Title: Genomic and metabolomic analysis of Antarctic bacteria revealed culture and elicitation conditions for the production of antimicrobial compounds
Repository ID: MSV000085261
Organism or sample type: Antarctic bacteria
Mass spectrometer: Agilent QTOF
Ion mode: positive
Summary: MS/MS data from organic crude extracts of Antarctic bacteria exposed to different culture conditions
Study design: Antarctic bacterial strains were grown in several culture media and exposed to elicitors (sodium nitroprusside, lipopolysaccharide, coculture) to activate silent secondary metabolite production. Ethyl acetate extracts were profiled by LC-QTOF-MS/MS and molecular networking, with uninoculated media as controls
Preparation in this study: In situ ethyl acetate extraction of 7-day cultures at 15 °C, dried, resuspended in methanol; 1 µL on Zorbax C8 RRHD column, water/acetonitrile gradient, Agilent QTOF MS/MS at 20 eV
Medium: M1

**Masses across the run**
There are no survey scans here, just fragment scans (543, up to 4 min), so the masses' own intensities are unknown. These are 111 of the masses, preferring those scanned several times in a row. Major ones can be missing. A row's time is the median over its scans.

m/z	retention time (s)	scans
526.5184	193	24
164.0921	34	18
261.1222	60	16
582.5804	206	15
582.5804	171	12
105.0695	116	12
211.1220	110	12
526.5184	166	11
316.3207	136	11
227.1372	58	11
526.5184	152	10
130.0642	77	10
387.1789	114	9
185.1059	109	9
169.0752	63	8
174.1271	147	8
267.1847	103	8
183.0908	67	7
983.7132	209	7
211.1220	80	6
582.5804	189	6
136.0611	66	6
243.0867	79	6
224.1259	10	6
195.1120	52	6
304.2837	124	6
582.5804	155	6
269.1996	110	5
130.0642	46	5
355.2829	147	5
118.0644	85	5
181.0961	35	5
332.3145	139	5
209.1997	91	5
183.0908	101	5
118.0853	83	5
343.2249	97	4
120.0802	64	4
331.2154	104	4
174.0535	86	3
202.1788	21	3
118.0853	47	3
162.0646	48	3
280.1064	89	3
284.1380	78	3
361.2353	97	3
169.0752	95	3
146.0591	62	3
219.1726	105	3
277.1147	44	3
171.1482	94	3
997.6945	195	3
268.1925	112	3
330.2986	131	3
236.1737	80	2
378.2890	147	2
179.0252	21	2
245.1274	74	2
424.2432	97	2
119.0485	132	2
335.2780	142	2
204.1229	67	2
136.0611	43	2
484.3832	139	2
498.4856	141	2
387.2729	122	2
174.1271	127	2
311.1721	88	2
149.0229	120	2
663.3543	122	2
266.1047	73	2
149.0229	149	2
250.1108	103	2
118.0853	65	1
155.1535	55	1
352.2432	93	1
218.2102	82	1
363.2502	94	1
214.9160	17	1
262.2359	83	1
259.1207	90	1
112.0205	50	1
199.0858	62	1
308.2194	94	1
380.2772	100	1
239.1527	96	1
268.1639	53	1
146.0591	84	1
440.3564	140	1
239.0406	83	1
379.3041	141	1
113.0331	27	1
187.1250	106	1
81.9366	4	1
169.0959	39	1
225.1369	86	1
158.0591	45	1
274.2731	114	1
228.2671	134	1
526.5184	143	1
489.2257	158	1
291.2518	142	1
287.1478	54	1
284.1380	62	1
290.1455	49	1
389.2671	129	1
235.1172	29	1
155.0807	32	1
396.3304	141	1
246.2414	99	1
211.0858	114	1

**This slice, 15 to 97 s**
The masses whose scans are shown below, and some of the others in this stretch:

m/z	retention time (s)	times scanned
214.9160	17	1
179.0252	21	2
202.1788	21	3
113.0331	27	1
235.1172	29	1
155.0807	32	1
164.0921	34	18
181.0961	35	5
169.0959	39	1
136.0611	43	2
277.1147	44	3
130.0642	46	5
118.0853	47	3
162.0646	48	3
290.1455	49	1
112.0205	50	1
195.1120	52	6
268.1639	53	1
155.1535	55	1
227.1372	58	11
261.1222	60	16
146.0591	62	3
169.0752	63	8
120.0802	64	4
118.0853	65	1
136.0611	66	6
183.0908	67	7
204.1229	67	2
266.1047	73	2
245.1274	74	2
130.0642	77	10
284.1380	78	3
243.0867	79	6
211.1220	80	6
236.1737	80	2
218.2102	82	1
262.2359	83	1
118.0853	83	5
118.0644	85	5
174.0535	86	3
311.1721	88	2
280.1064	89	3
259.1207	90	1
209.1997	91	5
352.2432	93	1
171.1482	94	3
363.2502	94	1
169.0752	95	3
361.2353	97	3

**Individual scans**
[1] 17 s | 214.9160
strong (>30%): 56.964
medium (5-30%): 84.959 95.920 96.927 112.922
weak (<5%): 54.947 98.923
Likely inorganic or metal-containing ion.

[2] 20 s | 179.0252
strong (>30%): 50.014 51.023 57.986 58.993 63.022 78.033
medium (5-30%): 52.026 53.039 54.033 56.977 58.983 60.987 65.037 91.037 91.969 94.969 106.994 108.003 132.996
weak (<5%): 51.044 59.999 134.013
By mass alone: 54.033 C3H4N+, 53.039 C4H5+, 51.023 C4H3+. Candidate ion formulas, none certain: C8H7N2OS+ 0.21.

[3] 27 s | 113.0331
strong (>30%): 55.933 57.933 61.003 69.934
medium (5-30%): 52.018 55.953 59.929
Tentative composition C4H5N2O2+. This scan alone may not settle the call. Much of the strong signal is not assigned to this ion.

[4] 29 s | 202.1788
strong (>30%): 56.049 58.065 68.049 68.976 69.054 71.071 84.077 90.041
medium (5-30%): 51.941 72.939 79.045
Tentative composition C11H24NO2+. Much of the strong signal is not assigned to this ion.

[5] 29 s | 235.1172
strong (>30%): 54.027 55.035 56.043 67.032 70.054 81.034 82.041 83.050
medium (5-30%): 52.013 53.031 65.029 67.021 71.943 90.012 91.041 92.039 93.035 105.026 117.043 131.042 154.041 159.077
Ion formula C11H15N4O2+; adduct and structure open. This scan alone may not settle the call. Much of the strong signal is not assigned to this ion.

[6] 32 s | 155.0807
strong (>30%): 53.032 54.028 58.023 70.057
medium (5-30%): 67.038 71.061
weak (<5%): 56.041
Tentative composition C7H11N2O2+. This scan alone may not settle the call. Much of the strong signal is not assigned to this ion.

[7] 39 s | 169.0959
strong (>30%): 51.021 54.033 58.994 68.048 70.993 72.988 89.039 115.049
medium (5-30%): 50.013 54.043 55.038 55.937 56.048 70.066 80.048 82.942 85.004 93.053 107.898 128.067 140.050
Tentative composition C8H13N2O2+. This scan alone may not settle the call. Much of the strong signal is not assigned to this ion.

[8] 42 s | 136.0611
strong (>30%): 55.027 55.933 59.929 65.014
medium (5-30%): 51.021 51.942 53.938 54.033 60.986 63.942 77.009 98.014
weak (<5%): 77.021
Tentative composition C5H6N5+. Much of the strong signal is not assigned to this ion.

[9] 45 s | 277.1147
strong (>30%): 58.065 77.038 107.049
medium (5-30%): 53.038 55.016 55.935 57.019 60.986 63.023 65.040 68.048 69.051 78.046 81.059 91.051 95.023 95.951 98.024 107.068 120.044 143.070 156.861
[M+H]+ of C14H16N2O4; a weak lead is cyclo(3-Hydroxy-Pro-Tyr), O=C1NC(Cc2ccc(O)cc2)C(=O)N2CC(O)CC12 or something close to it. Class: Carboxylic acids and derivatives. This scan alone may not settle the call.
Peak assignments: m/z 53.038 C4H5+; m/z 58.065 C3H8N+; m/z 63.023 C5H3+; m/z 65.040 C5H5+; m/z 68.048 C4H6N+; m/z 77.038 C6H5+; m/z 91.051 C2H7N2O2+; m/z 95.023 C4H3N2O+; m/z 98.024 C4H4NO2+; m/z 107.049 C7H7O+; m/z 120.044 C7H6NO+; m/z 143.070 C7H11O3+

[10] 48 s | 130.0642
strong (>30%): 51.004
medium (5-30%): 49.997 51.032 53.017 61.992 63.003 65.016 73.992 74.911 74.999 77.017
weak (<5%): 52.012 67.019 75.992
Ion formula C9H8N+; adduct and structure open. This scan alone may not settle the call. Much of the strong signal is not assigned to this ion.

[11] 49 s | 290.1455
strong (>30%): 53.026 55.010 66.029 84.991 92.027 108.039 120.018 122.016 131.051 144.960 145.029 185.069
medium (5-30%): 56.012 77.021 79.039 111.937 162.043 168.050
Tentative composition C13H21N3NaO3+. This ion alone may not settle the call.
Peak assignments: m/z 79.039 C2H7O3+; m/z 145.029 C9H5O2+

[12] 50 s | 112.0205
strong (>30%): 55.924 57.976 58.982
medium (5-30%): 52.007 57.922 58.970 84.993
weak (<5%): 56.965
Likely inorganic or metal-containing ion. This scan alone may not settle the call.

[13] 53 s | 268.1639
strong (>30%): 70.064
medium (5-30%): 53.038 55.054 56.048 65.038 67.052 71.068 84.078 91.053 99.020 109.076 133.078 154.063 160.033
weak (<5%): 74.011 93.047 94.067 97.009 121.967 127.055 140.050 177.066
By mass alone: 109.076 C6H9N2+, 70.064 C4H8N+, 56.048 C3H6N+, 55.054 C4H7+. Candidate ion formulas, none certain: C13H22N3O3+ 0.41.

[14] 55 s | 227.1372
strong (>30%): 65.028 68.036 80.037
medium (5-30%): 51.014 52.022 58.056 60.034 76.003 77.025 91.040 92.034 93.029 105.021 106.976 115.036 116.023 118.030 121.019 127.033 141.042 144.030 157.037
Likely formula C11H18N2O3 ([M+H]+, ion C11H19N2O3+). This scan alone may not settle the call.
Peak assignments: m/z 76.003 CH2NO3+; m/z 92.034 C2H6NO3+; m/z 118.030 C7H4NO+

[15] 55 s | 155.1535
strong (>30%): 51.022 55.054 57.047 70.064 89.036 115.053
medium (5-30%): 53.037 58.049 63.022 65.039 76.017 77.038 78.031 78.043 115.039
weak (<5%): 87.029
Ion formula C9H19N2+; adduct and structure open. This scan alone may not settle the call. Much of the strong signal is not assigned to this ion.

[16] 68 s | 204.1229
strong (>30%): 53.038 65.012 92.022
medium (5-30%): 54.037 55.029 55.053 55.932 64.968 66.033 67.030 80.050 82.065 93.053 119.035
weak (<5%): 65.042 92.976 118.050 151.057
Tentative composition C10H14N5+.
Peak assignments: m/z 53.038 C4H5+; m/z 55.029 C2H3N2+; m/z 55.053 C4H7+; m/z 65.012 C3HN2+; m/z 66.033 C4H4N+; m/z 67.030 C3H3N2+; m/z 80.050 C5H6N+; m/z 82.065 C5H8N+; m/z 119.035 C5H3N4+ loss of C5H11N
Candidates for C10H13N5 [M+H]+, with the chance of each: 3-(3-methylbut-2-enyl)-9H-purin-6-imine, CC(C)=CCn1cnc(=N)c2nc[nH]c21, p=16%; not listed, p=84%

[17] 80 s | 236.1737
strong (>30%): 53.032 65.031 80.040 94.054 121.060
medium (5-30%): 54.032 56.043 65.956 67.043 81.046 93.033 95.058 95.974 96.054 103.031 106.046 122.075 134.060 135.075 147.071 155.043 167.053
Tentative composition C13H22N3O+. This scan alone may not settle the call. Much of the strong signal is not assigned to this ion.

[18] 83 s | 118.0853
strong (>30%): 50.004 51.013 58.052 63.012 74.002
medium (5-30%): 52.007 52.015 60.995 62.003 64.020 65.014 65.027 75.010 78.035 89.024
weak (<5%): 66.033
Ion formula C5H12NO2+; adduct and structure open. This scan alone may not settle the call. Much of the strong signal is not assigned to this ion.

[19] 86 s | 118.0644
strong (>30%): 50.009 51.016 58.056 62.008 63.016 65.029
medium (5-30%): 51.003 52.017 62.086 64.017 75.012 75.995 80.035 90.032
Tentative composition C8H8N+. Much of the strong signal is not assigned to this ion.

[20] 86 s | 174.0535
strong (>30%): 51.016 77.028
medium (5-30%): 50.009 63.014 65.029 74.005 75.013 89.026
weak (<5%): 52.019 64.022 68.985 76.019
Ion formula C10H8NO2+; adduct and structure open. This scan alone may not settle the call. Much of the strong signal is not assigned to this ion.

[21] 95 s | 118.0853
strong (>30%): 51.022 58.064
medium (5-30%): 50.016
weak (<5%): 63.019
Ion formula C5H12NO2+; adduct and structure open. This scan alone may not settle the call.
Peak assignments: m/z 51.022 C4H3+; m/z 58.064 C3H8N+ loss of C2H4O2

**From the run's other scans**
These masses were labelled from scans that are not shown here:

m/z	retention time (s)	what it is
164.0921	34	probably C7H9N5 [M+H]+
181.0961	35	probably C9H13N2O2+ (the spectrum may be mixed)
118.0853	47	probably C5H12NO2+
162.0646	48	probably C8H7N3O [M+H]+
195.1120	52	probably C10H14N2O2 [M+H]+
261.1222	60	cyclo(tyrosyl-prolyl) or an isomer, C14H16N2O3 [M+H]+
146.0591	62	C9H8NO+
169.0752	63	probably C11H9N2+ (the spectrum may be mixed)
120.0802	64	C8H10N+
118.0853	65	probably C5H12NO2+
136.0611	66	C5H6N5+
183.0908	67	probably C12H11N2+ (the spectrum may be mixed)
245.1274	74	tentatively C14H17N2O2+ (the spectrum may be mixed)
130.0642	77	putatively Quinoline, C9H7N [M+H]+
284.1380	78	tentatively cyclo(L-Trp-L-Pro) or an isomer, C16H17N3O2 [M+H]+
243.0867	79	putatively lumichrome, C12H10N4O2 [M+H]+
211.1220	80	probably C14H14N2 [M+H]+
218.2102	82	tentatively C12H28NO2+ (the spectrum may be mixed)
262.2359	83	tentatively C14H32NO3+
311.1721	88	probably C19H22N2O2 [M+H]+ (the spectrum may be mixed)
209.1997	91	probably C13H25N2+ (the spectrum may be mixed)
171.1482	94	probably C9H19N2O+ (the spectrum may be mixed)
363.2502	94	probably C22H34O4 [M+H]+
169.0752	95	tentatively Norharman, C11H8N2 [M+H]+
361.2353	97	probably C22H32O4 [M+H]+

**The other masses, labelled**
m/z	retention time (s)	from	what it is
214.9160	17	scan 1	probably an inorganic or metal-containing ion
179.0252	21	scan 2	unlabelled
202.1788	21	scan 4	tentatively C11H24NO2+ (the spectrum may be mixed)
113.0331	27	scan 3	tentatively C4H5N2O2+ (the spectrum may be mixed)
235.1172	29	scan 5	probably C11H15N4O2+ (the spectrum may be mixed)
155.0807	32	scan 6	tentatively C7H11N2O2+ (the spectrum may be mixed)
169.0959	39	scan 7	tentatively C8H13N2O2+ (the spectrum may be mixed)
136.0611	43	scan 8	tentatively C5H6N5+ (the spectrum may be mixed)
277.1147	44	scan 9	tentatively cyclo(3-Hydroxy-Pro-Tyr) or an isomer, C14H16N2O4 [M+H]+
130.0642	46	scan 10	probably C9H8N+ (the spectrum may be mixed)
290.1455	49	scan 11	tentatively C13H21N3NaO3+
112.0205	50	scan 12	probably an inorganic or metal-containing ion
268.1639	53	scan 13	unlabelled
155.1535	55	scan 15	probably C9H19N2+ (the spectrum may be mixed)
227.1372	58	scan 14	probably C11H18N2O3 [M+H]+
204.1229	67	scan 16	tentatively C10H14N5+
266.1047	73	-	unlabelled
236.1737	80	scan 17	tentatively C13H22N3O+ (the spectrum may be mixed)
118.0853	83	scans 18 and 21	probably C5H12NO2+ (the spectrum may be mixed)
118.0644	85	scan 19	tentatively C8H8N+ (the spectrum may be mixed)
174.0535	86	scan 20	probably C10H8NO2+ (the spectrum may be mixed)
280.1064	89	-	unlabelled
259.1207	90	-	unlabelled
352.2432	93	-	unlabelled